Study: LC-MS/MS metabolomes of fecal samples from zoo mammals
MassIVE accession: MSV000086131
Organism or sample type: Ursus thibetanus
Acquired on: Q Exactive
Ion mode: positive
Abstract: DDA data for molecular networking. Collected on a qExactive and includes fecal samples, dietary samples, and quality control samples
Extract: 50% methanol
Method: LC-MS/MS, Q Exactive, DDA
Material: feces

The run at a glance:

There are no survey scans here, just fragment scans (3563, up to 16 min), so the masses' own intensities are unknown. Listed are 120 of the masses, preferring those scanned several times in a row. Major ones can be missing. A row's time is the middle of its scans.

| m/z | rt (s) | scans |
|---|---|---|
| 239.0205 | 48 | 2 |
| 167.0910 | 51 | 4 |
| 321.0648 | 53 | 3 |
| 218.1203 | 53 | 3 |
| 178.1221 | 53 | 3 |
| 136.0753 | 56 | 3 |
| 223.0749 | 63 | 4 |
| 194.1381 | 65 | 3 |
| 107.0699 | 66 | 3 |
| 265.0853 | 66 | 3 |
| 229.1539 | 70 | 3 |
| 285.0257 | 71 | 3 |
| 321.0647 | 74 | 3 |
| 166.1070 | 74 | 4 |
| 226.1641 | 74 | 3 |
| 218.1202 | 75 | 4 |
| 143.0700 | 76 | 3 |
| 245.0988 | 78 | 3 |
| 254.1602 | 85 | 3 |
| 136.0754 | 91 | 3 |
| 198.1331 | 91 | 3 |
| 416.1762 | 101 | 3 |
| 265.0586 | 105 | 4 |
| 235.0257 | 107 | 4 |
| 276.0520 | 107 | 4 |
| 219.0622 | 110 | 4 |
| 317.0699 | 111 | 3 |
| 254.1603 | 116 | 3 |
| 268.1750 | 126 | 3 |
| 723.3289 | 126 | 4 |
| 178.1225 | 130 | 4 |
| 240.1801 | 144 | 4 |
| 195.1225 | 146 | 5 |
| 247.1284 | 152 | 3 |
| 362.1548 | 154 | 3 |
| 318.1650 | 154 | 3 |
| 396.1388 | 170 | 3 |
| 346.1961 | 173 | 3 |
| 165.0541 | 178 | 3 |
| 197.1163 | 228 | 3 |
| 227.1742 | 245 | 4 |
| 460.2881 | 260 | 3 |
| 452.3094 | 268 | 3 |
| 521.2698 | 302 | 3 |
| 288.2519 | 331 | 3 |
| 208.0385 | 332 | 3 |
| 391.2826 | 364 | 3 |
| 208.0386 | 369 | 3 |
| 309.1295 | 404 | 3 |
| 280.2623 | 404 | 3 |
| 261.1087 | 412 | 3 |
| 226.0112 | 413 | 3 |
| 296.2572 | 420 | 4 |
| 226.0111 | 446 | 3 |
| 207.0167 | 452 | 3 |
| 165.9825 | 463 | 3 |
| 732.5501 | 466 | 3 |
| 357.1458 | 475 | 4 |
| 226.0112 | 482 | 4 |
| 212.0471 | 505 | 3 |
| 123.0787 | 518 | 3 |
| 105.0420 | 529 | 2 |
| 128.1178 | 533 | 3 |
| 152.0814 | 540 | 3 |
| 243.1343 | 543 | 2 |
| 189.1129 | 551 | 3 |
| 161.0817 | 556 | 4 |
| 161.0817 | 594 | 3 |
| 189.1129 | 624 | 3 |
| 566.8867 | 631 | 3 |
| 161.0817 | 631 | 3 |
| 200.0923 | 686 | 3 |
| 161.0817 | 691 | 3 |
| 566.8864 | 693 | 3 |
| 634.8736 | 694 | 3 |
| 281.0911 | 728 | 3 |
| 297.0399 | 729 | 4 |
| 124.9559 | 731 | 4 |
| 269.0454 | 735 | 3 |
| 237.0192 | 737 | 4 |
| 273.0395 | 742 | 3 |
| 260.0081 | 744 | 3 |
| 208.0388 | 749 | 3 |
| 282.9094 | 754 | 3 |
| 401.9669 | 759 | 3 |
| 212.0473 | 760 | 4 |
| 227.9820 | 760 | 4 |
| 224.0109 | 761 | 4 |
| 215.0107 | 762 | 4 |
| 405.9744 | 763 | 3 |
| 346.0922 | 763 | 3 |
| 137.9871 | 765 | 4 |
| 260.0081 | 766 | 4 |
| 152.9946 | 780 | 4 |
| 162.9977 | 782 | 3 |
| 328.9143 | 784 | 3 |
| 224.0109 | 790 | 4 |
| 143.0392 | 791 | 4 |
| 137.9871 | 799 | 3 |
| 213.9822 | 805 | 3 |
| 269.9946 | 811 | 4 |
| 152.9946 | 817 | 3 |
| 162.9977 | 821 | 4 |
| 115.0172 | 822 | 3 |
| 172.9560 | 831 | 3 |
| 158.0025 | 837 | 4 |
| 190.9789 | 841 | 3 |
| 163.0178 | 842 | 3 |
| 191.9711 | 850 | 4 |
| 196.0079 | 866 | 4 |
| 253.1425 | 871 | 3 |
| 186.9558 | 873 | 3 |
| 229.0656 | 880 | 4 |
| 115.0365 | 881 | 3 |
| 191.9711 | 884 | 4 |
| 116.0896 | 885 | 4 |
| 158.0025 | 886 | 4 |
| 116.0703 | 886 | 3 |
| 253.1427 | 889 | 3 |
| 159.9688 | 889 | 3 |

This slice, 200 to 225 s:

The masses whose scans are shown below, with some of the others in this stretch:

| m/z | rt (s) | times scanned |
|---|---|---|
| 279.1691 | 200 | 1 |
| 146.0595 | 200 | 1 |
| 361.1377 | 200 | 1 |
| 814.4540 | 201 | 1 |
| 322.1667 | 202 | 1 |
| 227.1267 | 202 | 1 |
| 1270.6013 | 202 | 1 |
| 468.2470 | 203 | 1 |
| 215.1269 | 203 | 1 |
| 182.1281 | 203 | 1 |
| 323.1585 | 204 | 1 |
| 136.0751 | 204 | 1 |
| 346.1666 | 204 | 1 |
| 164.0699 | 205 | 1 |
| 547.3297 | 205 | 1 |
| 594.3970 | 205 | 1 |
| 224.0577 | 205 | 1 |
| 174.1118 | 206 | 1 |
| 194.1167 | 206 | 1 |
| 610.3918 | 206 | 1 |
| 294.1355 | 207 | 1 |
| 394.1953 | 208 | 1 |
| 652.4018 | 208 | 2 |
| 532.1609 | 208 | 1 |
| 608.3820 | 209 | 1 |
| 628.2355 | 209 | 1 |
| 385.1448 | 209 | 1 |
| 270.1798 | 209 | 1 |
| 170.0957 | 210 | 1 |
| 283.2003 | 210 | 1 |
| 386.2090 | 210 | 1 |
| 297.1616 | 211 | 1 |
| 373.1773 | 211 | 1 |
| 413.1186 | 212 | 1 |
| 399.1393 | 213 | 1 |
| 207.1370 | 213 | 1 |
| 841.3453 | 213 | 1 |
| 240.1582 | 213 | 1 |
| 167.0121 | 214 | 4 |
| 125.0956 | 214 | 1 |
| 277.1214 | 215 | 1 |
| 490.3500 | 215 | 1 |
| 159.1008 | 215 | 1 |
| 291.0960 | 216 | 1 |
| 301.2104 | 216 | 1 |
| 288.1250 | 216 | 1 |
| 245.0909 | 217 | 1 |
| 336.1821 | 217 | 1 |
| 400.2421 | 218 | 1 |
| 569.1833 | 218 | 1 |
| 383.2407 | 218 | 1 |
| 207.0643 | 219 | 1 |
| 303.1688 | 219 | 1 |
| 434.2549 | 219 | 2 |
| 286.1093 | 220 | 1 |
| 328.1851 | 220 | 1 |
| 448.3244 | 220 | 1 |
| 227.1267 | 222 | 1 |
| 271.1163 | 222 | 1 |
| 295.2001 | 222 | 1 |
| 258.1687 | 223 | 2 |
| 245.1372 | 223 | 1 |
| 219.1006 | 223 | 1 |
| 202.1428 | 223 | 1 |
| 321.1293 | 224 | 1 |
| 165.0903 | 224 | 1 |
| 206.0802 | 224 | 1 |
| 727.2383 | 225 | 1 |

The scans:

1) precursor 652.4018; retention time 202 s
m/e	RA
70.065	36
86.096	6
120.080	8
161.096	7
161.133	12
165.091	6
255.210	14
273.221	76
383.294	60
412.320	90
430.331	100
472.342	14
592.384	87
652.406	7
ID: C35H58NO10+; most likely C35H57NO10 as [M+H]+. No structure assigned. Class: Steroids and steroid derivatives.
Annotated peaks: 70.065 C4H8N+ | 86.096 C5H12N+ | 120.080 C8H10N+ | 161.096 C11H13O+ | 161.133 C12H17+ | 165.091 C10H13O2+ | 255.210 C19H27+ | 273.221 C19H29O+ | 383.294 C26H39O2+ | 412.320 C27H42NO2+ | 430.331 C27H44NO3+ | 472.342 C29H46NO4+ | 592.384 C33H54NO8+ (loss of C2H4O2) | 652.406 C35H58NO10+ precursor
Ranked candidates for C35H57NO10 [M+H]+: 0.11 CC(=O)OC1CC(CO)CNC12OC1CC3C4CCC5CC(OC6OC(CO)C(O)C(O)C6O)CCC5(C)C4CCC3(C)C1C2C (in silico) | 0.89 other

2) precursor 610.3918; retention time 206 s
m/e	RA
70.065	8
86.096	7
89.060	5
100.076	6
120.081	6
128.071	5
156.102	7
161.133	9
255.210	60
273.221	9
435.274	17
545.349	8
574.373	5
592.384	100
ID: C33H56NO9+; most likely C33H55NO9 as [M+H]+. No structure assigned.
Annotated peaks: 70.065 C4H8N+ | 86.096 C5H12N+ | 100.076 C5H10NO+ | 120.081 C8H10N+ | 128.071 C6H10NO2+ | 156.102 C8H14NO2+ | 161.133 C12H17+ | 255.210 C19H27+ | 273.221 C19H29O+ | 435.274 C25H39O6+ | 545.349 C32H49O7+ | 574.373 C33H52NO7+ (loss of 2 H2O) | 592.384 C33H54NO8+ (loss of H2O)
Ranked candidates for C33H55NO9 [M+H]+: 0.14 CC1C2C(CC3C4CCC5CC(OC6OC(CO)C(O)C(O)C6O)CCC5(C)C4CCC32C)OC12NCC(CO)CC2O (in silico) | 0.86 other

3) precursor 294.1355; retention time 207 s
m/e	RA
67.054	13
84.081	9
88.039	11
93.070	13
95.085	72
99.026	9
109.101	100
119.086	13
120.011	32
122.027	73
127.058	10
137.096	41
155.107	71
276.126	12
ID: C12H24NO5S+; most likely C12H23NO5S as [M+H]+. No structure assigned. Class: Carboxylic acids and derivatives.
Annotated peaks: 67.054 C5H7+ | 84.081 C5H10N+ | 88.039 C3H6NO2+ | 93.070 C7H9+ | 95.085 C7H11+ | 99.026 C5H7S+ | 109.101 C8H13+ | 119.086 C9H11+ | 120.011 C3H6NO2S+ | 122.027 C3H8NO2S+ | 127.058 C7H11S+ | 137.096 C9H13O+ | 155.107 C9H15O2+ | 276.126 C12H22NO4S+ (loss of H2O)
Ranked candidates for C12H23NO5S [M+H]+: 0.08 CCCCCC(O)C(CC(=O)O)SCC(N)C(=O)O (in silico) | 0.03 CCCCC(O)CC(CC(=O)O)SCC(N)C(=O)O (in silico) | 0.89 other

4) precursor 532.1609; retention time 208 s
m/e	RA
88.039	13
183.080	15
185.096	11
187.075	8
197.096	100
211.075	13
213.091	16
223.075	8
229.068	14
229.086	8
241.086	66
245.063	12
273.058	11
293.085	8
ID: Ion formula probably C26H30NO9S+.
Annotated peaks: 88.039 C3H6NO2+ | 183.080 C13H11O+ | 185.096 C13H13O+ | 187.075 C12H11O2+ | 197.096 C14H13O+ | 211.075 C14H11O2+ | 213.091 C14H13O2+ | 223.075 C15H11O2+ | 229.068 C14H13OS+ | 229.086 C14H13O3+ | 241.086 C15H13O3+ | 245.063 C14H13O2S+ | 273.058 C15H13O3S+ | 293.085 C15H17O4S+

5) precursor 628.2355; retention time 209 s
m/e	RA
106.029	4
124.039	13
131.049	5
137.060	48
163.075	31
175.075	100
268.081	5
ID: Composition C32H38NO12+; not identified further.
Annotated peaks: 106.029 C6H4NO+ | 124.039 C6H6NO2+ | 131.049 C9H7O+ | 137.060 C8H9O2+ | 163.075 C10H11O2+ | 175.075 C11H11O2+ | 268.081 C12H14NO6+

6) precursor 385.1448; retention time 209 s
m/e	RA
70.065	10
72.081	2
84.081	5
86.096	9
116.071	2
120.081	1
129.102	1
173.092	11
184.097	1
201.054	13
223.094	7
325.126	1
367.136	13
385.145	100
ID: Mass differences fit H2O to 367.136, C6H10O5 to 223.094. Candidate ion formulas, none certain: C14H21N6O7+, score 0.77. The first would be C14H20N6O7 as [M+H]+. If C14H21N6O7+: fragment formulas: 367.136 C14H19N6O6+, 325.126 C12H17N6O5+, 223.094 C8H11N6O2+, 184.097 C9H14NO3+, 173.092 C7H13N2O3+, 129.102 C6H13N2O+, 120.081 C8H10N+, 116.071 C5H10NO2+, 86.096 C5H12N+, 84.081 C5H10N+, 72.081 C4H10N+, 70.065 C4H8N+. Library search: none.

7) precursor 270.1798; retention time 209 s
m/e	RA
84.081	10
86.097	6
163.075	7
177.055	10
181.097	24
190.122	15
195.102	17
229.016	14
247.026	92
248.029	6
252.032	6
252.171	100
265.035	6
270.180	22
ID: C13H24N3O3+; most likely C13H23N3O3 as [M+H]+. No structure assigned. A better scan would help confirm this.
Annotated peaks: 84.081 C5H10N+ | 86.097 C5H12N+ | 163.075 C10H11O2+ | 181.097 C9H13N2O2+ (loss of C4H11NO) | 190.122 C12H16NO+ | 195.102 C11H15O3+ (loss of C2H9N3) | 252.171 C13H22N3O2+ (loss of H2O) | 270.180 C13H24N3O3+ precursor

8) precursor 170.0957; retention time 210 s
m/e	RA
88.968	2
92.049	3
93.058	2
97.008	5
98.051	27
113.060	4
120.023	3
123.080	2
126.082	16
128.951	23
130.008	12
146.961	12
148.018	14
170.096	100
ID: Ion formula probably C12H12N+. A better scan would help confirm this. Much of the strong signal is not assigned to this ion.

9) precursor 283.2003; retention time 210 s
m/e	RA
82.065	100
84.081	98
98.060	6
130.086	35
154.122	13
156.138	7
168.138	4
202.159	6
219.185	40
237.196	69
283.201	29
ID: Composition C15H27N2O3+; not identified further.
Annotated peaks: 82.065 C5H8N+ | 84.081 C5H10N+ | 98.060 C5H8NO+ | 130.086 C6H12NO2+ | 154.122 C9H16NO+ | 156.138 C9H18NO+ | 168.138 C10H18NO+ | 202.159 C14H20N+ | 219.185 C14H23N2+ (loss of CH2O2 + H2O) | 237.196 C14H25N2O+ (loss of CH2O2) | 283.201 C15H27N2O3+ precursor

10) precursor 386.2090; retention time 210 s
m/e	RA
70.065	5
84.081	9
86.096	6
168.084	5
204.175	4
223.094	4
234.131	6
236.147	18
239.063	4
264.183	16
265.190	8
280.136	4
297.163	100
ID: Candidate ion formulas, none certain: C18H32N3O4S+, score 0.50. The first would be C18H31N3O4S as [M+H]+. If C18H32N3O4S+: assigned product ions: 297.163 C15H25N2O2S+, 280.136 C15H22NO2S+, 265.190 C15H25N2O2+, 236.147 C14H22NS+, 234.131 C14H20NS+, 204.175 C14H22N+, 168.084 C9H14NS+, 86.096 C5H12N+, 84.081 C5H10N+, 70.065 C4H8N+. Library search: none.

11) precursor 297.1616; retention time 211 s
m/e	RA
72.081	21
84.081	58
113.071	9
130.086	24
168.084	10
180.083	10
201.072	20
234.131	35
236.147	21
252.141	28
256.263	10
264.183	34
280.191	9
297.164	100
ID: Ion formula probably C15H25N2O2S+.
Annotated peaks: 72.081 C4H10N+ | 84.081 C5H10N+ | 113.071 C5H9N2O+ | 130.086 C6H12NO2+ | 168.084 C9H14NS+ | 180.083 C10H14NS+ | 201.072 C13H13S+ | 234.131 C14H20NS+ (loss of CH5NO2) | 236.147 C14H22NS+ (loss of CH3NO2) | 252.141 C14H22NOS+ (loss of CH3NO) | 264.183 C15H24N2O2+• | 297.164 C15H25N2O2S+ precursor

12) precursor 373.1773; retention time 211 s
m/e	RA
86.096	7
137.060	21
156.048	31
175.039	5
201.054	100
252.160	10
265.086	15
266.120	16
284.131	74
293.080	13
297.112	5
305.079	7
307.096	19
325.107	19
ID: Fragments with one fitting formula: 86.096 C5H12N+. Candidate ion formulas, none certain: C17H29N2O5S+, score 0.24. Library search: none.

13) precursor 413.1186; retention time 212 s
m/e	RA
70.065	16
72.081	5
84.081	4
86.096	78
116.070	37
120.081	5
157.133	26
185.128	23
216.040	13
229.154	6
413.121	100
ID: Fragments with one fitting formula: 157.133 C8H17N2O+, 120.081 C8H10N+, 116.070 C5H10NO2+, 86.096 C5H12N+, 84.081 C5H10N+, 72.081 C4H10N+, 70.065 C4H8N+. Possible markers: 86.096 (leucine or isoleucine immonium), 70.065 (proline immonium). Candidate ion formulas, none certain: C18H17N6O6+, score 0.44; C17H21N2O10+, score 0.12. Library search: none.

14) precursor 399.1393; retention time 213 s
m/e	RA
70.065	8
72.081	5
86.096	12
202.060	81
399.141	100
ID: Fragments with one fitting formula: 86.096 C5H12N+, 72.081 C4H10N+, 70.065 C4H8N+. Possible markers: 86.096 (leucine or isoleucine immonium). No formula scored well. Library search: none.

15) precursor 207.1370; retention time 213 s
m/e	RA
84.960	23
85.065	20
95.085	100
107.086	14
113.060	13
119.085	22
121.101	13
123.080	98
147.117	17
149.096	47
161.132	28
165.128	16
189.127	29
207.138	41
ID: Composition C13H19O2+; not identified further.
Annotated peaks: 85.065 C5H9O+ | 95.085 C7H11+ | 107.086 C8H11+ | 113.060 C6H9O2+ (loss of C7H10) | 119.085 C9H11+ (loss of C4H8O2) | 121.101 C9H13+ (loss of C4H6O2) | 123.080 C8H11O+ (loss of C5H8O) | 147.117 C11H15+ (loss of C2H4O2) | 149.096 C10H13O+ (loss of C3H6O) | 161.132 C12H17+ (loss of CH2O2) | 165.128 C11H17O+ (loss of C2H2O) | 189.127 C13H17O+ (loss of H2O) | 207.138 C13H19O2+ precursor
Ranked candidates for C13H18O2 [M+H]+: 0.08 4-Oxo-b-ionone, CC(=O)C=CC1=C(C)C(=O)CCC1(C)C | 0.05 3,5,5-trimethyl-4-[(E)-3-oxobut-1-enyl]cyclohex-2-en-1-one, CC(=O)C=CC1C(C)=CC(=O)CC1(C)C | 0.87 other

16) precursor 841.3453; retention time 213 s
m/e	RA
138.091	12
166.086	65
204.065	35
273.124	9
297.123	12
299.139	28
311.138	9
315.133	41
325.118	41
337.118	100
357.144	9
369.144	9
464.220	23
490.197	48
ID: Fragments with one fitting formula: 138.091 C8H12NO+. No formula scored well. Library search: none.

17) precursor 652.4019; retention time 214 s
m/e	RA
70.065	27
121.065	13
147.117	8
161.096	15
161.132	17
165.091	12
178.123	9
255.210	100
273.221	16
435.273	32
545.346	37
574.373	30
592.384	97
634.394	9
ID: Ion formula probably C35H58NO10+.
Annotated peaks: 70.065 C4H8N+ | 121.065 C8H9O+ | 147.117 C11H15+ | 161.096 C11H13O+ | 161.132 C12H17+ | 165.091 C10H13O2+ | 178.123 C11H16NO+ | 255.210 C19H27+ | 273.221 C19H29O+ | 435.273 C25H39O6+ | 545.346 C32H49O7+ | 574.373 C33H52NO7+ (loss of C2H6O3) | 592.384 C33H54NO8+ (loss of C2H4O2) | 634.394 C35H56NO9+ (loss of H2O)

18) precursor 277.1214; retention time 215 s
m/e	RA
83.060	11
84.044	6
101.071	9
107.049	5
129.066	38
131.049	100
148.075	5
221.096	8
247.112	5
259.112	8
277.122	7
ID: Fragments with one fitting formula: 129.066 C5H9N2O2+, 107.049 C7H7O+, 101.071 C4H9N2O+, 84.044 C4H6NO+, 83.060 C4H7N2+. Candidate ion formulas, none certain: C11H21N2O4S+, score 0.09. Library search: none.

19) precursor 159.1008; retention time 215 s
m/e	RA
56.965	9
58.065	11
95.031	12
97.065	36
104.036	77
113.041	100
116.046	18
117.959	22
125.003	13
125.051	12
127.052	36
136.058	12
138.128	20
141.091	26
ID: C8H15O3+; most likely C8H14O3 as [M+H]+. No structure assigned. Much of the strong signal is not assigned to this ion.

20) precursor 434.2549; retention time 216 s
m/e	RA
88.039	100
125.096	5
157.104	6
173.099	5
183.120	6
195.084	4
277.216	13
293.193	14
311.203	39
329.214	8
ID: Candidate ion formulas, none certain: C21H40NO6S+, score 0.84. If C21H40NO6S+: peaks explained: 329.214 C18H33O3S+, 311.203 C18H31O2S+, 293.193 C18H29OS+, 277.216 C18H29O2+, 195.084 C11H15OS+, 183.120 C11H19S+, 173.099 C9H17OS+, 157.104 C9H17S+, 125.096 C8H13O+, 88.039 C3H6NO2+. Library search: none.

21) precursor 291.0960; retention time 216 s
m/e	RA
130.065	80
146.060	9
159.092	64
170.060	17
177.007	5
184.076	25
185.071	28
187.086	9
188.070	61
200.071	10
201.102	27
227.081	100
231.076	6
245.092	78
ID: [M+H]+ of C14H14N2O5; best candidate, uncertain: Malonyltryptophan, O=C(O)CC(=O)NC(Cc1c[nH]c2ccccc12)C(=O)O.
Annotated peaks: 130.065 C9H8N+ | 146.060 C9H8NO+ | 159.092 C10H11N2+ | 170.060 C11H8NO+ | 184.076 C12H10NO+ | 185.071 C11H9N2O+ | 187.086 C11H11N2O+ | 188.070 C11H10NO2+ | 200.071 C12H10NO2+ (loss of C2H5NO3) | 201.102 C12H13N2O+ (loss of C2H2O4) | 227.081 C13H11N2O2+ (loss of CH2O2 + H2O) | 231.076 C12H11N2O3+ (loss of C2H4O2) | 245.092 C13H13N2O3+ (loss of CH2O2)
Ranked candidates for C14H14N2O5 [M+H]+: 0.68 Malonyltryptophan, O=C(O)CC(=O)NC(Cc1c[nH]c2ccccc12)C(=O)O | 0.32 other

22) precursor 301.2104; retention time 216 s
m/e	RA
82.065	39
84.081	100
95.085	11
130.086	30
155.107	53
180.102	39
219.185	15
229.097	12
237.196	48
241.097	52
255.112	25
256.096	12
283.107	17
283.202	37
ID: C15H29N2O4+; most likely C15H28N2O4 as [M+H]+. No structure assigned.
Annotated peaks: 82.065 C5H8N+ | 84.081 C5H10N+ | 95.085 C7H11+ | 130.086 C6H12NO2+ | 155.107 C9H15O2+ | 219.185 C14H23N2+ | 237.196 C14H25N2O+ (loss of CH2O2 + H2O) | 283.202 C15H27N2O3+ (loss of H2O)

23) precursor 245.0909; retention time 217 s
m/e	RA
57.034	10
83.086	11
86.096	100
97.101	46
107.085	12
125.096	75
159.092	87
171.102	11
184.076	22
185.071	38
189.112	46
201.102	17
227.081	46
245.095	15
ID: Ion formula probably C13H13N2O3+.

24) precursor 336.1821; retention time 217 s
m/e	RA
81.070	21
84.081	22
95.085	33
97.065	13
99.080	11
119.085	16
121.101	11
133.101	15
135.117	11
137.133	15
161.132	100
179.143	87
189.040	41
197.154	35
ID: C15H30NO5S+; most likely C15H29NO5S as [M+H]+. No structure assigned.
Annotated peaks: 81.070 C6H9+ | 84.081 C5H10N+ | 95.085 C7H11+ | 97.065 C6H9O+ | 99.080 C6H11O+ | 119.085 C9H11+ | 121.101 C9H13+ | 133.101 C10H13+ | 135.117 C10H15+ | 137.133 C10H17+ | 161.132 C12H17+ | 179.143 C12H19O+ | 197.154 C12H21O2+

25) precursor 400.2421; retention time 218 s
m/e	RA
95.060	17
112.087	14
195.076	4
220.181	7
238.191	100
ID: C19H34N3O6+; most likely C19H33N3O6 as [M+H]+. No structure assigned.
Annotated peaks: 95.060 C5H7N2+ | 112.087 C5H10N3+ | 195.076 C9H11N2O3+ | 220.181 C13H22N3+ | 238.191 C13H24N3O+
Ranked candidates for C19H33N3O6 [M+H]+: 0.18 CCCCCCCC(=O)NCCc1cncn1C1OC(CO)C(O)C(O)C1O (in silico) | 0.82 other

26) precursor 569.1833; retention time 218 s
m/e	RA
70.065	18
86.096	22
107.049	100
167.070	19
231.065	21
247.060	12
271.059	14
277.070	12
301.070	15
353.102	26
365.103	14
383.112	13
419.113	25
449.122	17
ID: Fragments with one fitting formula: 107.049 C7H7O+, 86.096 C5H12N+, 70.065 C4H8N+. Possible markers: 86.096 (leucine or isoleucine immonium), 70.065 (proline immonium). No formula scored well. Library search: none.

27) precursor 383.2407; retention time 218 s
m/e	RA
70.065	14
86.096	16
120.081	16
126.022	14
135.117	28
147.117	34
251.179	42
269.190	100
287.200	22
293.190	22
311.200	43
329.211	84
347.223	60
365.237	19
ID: Mass differences fit 3 H2O to 329.211. Fragments with one fitting formula: 147.117 C11H15+, 135.117 C10H15+, 120.081 C8H10N+, 86.096 C5H12N+, 70.065 C4H8N+. Possible markers: 120.081 (phenylalanine immonium), 86.096 (leucine or isoleucine immonium). No formula scored well. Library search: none.

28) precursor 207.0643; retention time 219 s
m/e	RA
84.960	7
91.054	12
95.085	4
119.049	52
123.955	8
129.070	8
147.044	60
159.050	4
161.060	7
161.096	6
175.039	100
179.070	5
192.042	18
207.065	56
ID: Sinapic acid, C11H12O5, [M+H-H2O]+, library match (level 2). SMILES COc1cc(C=CC(=O)O)cc(OC)c1O.
Annotated peaks: 91.054 C7H7+ benzyl/tropylium | 119.049 C8H7O+ (loss of C3H4O3) | 147.044 C9H7O2+ coumaroyl acylium | 175.039 C10H7O3+ (loss of CH4O) | 179.070 C10H11O3+ (loss of CO) | 192.042 C10H8O4+• | 207.065 C11H11O4+ precursor

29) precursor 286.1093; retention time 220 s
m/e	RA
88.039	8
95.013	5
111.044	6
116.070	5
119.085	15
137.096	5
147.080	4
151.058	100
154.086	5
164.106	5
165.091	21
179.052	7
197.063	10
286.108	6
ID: Ion formula probably C13H20NO4S+.
Annotated peaks: 88.039 C3H6NO2+ | 95.013 C5H3O2+ | 111.044 C6H7O2+ | 116.070 C5H10NO2+ | 119.085 C9H11+ | 137.096 C9H13O+ | 147.080 C10H11O+ | 151.058 C9H11S+ | 154.086 C8H12NO2+ | 164.106 C10H14NO+ | 165.091 C10H13O2+ | 179.052 C10H11OS+ | 197.063 C10H13O2S+ (loss of C3H7NO2) | 286.108 C13H20NO4S+ precursor

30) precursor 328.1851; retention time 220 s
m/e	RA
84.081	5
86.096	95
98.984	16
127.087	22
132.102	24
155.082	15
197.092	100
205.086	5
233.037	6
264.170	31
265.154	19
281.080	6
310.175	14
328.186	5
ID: C15H26N3O5+; most likely C15H25N3O5 as [M+H]+. No structure assigned. Class: Carboxylic acids and derivatives.
Annotated peaks: 84.081 C5H10N+ | 86.096 C5H12N+ | 127.087 C6H11N2O+ | 132.102 C6H14NO2+ | 155.082 C7H11N2O2+ | 197.092 C9H13N2O3+ | 205.086 C12H13O3+ | 264.170 C14H22N3O2+ (loss of CH2O2 + H2O) | 265.154 C14H21N2O3+ (loss of CH5NO2) | 310.175 C15H24N3O4+ (loss of H2O) | 328.186 C15H26N3O5+ precursor
Ranked candidates for C15H25N3O5 [M+H]+: 0.13 CC(C)CC(NC(=O)CC1N=C(O)C(C(C)C)N=C1O)C(=O)O (in silico) | 0.87 other

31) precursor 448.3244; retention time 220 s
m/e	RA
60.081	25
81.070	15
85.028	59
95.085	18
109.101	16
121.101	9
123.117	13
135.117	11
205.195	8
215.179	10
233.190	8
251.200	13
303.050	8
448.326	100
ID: Candidate ion formulas, none certain: C23H46NO7+, score 0.62. If C23H46NO7+: peaks explained: 233.190 C16H25O+, 215.179 C16H23+, 205.195 C15H25+, 135.117 C10H15+, 123.117 C9H15+, 121.101 C9H13+, 109.101 C8H13+, 95.085 C7H11+, 85.028 C4H5O2+, 81.070 C6H9+. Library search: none.

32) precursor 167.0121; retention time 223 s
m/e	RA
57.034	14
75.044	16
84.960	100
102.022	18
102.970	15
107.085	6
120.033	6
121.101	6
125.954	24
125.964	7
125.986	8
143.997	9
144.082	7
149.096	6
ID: Likely calcium adduct ion: CaC5H7N2O2+.

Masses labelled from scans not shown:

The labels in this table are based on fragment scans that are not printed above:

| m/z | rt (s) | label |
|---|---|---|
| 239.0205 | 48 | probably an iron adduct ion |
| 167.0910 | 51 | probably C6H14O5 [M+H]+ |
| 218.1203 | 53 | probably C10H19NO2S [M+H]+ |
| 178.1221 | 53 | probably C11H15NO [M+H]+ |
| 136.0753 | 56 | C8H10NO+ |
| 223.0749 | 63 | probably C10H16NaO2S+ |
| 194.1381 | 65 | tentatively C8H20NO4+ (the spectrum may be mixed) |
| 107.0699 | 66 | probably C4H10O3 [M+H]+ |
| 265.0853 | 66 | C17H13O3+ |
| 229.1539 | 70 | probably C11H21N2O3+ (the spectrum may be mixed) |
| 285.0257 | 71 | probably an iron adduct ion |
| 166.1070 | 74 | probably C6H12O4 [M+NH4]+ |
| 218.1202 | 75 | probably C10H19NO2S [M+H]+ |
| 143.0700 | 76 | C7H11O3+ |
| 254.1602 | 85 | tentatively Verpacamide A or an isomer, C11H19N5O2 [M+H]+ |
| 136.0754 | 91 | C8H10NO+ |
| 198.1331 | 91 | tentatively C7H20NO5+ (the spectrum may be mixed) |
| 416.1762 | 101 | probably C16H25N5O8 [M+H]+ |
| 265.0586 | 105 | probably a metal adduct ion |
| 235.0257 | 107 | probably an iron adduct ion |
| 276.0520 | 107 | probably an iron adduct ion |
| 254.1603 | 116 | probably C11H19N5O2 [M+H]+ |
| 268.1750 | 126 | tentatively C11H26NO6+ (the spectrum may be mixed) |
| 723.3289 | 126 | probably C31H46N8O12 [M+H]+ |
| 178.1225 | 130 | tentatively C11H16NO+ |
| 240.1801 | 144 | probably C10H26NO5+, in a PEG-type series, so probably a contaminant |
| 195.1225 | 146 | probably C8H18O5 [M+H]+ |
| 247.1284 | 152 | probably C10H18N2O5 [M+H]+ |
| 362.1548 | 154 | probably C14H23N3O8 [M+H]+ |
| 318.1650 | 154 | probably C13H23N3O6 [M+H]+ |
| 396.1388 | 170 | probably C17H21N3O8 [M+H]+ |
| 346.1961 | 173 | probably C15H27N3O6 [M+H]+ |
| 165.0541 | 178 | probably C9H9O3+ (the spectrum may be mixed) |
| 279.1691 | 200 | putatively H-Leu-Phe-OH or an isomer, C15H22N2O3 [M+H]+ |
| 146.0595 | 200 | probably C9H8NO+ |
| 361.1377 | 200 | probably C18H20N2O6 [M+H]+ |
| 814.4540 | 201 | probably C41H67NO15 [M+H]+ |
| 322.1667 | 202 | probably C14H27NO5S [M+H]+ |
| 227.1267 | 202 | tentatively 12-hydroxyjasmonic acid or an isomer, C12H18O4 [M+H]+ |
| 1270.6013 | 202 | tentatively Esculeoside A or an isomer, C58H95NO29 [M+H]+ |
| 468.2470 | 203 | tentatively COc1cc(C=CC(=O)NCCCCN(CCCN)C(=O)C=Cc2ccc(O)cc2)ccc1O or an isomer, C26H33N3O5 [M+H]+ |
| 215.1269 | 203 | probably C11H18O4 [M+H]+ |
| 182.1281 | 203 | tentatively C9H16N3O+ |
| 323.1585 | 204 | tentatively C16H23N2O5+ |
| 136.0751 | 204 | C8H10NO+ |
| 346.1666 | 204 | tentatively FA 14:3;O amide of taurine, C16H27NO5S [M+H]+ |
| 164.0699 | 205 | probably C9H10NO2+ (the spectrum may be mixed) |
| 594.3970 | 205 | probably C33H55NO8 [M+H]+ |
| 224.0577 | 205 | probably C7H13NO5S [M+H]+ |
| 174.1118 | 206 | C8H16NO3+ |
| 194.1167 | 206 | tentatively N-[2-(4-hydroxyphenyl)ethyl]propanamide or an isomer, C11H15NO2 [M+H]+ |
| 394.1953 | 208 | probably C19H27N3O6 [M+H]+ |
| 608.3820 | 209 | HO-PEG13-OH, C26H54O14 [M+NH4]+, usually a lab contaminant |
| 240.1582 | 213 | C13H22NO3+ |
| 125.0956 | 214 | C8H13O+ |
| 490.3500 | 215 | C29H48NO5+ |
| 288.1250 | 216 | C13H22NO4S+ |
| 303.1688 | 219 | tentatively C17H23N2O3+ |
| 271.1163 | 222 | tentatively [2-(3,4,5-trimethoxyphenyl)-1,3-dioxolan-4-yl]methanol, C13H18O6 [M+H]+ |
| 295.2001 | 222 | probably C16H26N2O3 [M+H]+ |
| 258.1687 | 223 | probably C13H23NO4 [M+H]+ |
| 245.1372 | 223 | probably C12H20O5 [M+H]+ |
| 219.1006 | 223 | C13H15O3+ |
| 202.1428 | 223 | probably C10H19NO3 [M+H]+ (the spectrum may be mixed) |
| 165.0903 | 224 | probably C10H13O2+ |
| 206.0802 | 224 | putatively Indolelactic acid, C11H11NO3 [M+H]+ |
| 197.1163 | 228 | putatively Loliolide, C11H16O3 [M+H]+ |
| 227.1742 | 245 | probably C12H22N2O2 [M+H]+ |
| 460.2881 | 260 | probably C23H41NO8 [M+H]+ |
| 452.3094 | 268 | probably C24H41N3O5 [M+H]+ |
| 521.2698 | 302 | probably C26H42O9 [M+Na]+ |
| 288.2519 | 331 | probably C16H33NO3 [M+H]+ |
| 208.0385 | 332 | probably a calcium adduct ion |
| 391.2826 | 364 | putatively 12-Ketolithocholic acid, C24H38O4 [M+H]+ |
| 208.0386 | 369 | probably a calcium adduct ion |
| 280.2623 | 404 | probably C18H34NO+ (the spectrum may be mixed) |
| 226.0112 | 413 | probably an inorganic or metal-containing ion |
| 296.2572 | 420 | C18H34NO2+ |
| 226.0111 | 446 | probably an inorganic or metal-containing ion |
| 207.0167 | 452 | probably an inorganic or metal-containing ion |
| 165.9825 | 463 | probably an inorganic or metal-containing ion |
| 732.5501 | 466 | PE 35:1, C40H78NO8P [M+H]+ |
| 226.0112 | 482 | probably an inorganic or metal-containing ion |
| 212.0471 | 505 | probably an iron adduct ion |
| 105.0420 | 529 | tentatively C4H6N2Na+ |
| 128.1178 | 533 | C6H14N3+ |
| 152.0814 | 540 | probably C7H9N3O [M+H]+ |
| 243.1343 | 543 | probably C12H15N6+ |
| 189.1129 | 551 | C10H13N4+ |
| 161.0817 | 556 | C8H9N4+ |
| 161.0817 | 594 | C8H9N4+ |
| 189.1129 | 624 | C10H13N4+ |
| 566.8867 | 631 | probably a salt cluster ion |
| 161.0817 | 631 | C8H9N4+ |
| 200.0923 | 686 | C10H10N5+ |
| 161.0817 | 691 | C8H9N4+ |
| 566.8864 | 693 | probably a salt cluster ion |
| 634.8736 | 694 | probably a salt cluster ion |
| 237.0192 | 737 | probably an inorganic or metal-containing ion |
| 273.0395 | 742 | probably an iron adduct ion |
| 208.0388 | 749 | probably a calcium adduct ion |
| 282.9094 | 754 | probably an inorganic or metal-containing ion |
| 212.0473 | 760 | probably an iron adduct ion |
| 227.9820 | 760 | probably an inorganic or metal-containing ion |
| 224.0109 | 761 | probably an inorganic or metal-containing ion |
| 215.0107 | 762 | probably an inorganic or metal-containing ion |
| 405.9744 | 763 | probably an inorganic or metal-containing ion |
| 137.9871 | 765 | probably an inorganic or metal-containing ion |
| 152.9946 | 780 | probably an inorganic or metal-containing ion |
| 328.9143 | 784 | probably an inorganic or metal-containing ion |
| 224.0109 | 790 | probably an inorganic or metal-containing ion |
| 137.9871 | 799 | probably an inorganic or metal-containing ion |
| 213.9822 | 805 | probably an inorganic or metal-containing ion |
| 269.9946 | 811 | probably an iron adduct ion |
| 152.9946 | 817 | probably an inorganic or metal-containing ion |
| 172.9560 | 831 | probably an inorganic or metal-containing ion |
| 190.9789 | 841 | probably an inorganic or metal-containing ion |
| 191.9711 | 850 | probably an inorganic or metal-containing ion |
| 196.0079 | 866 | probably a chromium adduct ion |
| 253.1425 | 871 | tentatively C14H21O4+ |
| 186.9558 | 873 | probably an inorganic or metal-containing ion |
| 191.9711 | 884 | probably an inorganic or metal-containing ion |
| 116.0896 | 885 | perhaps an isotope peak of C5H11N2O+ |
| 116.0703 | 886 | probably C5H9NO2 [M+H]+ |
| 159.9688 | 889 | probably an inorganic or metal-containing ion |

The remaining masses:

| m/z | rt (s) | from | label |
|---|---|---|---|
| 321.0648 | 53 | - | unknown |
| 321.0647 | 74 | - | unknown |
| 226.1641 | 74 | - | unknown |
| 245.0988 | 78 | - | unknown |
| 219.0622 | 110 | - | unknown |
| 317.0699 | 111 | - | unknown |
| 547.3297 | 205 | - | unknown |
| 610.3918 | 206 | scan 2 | probably C33H55NO9 [M+H]+ |
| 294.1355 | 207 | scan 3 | probably C12H23NO5S [M+H]+ |
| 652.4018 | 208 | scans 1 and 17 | probably C35H57NO10 [M+H]+ |
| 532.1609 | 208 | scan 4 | tentatively C26H30NO9S+ |
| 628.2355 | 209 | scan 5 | C32H38NO12+ |
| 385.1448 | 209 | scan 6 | unknown |
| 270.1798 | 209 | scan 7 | probably C13H23N3O3 [M+H]+ |
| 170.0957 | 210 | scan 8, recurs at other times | tentatively C12H12N+ (the spectrum may be mixed) (perhaps background, or a peak's tail) |
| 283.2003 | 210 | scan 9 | C15H27N2O3+ |
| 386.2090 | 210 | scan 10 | unknown |
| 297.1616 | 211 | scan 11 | tentatively C15H25N2O2S+ |
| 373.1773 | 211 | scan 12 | unknown |
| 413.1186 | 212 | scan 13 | unknown |
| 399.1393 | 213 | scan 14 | unknown |
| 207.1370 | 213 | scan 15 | C13H19O2+ |
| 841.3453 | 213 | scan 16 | unknown |
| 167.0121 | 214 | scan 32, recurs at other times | probably a calcium adduct ion (perhaps background, or a peak's tail) |
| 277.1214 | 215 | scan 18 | unknown |
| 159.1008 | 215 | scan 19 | probably C8H14O3 [M+H]+ (the spectrum may be mixed) |
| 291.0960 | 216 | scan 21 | tentatively Malonyltryptophan, C14H14N2O5 [M+H]+ |
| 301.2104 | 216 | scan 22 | probably C15H28N2O4 [M+H]+ |
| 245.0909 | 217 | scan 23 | tentatively C13H13N2O3+ |
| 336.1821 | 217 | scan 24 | probably C15H29NO5S [M+H]+ |
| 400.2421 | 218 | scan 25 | probably C19H33N3O6 [M+H]+ |
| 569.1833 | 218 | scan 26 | unknown |
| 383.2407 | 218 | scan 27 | unknown |
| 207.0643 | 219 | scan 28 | putatively Sinapic acid, C11H12O5 [M+H-H2O]+ |
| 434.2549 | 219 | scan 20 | unknown |
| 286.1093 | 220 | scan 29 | tentatively C13H20NO4S+ |
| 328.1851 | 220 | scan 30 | probably C15H25N3O5 [M+H]+ |
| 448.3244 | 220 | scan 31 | unknown |
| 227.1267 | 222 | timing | probably [M+H-H2O]+ of the molecule that gives 245.1372 (C12H20O5) |
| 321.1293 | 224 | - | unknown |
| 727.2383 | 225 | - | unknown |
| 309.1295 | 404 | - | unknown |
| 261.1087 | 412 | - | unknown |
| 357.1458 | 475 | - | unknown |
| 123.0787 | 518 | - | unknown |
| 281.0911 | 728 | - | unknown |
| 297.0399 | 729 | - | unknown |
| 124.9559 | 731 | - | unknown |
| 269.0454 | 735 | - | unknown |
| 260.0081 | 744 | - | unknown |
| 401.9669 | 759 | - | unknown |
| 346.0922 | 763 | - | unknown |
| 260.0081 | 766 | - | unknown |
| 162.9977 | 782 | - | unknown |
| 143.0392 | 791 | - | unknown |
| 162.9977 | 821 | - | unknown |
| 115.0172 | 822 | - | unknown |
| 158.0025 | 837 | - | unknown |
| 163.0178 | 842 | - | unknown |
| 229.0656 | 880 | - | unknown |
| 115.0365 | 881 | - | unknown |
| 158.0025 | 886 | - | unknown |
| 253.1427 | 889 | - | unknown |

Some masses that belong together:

- At 223 s, 2 masses probably come from one molecule, C12H20O5: 245.1372 [M+H]+ and 227.1267 [M+H-H2O]+.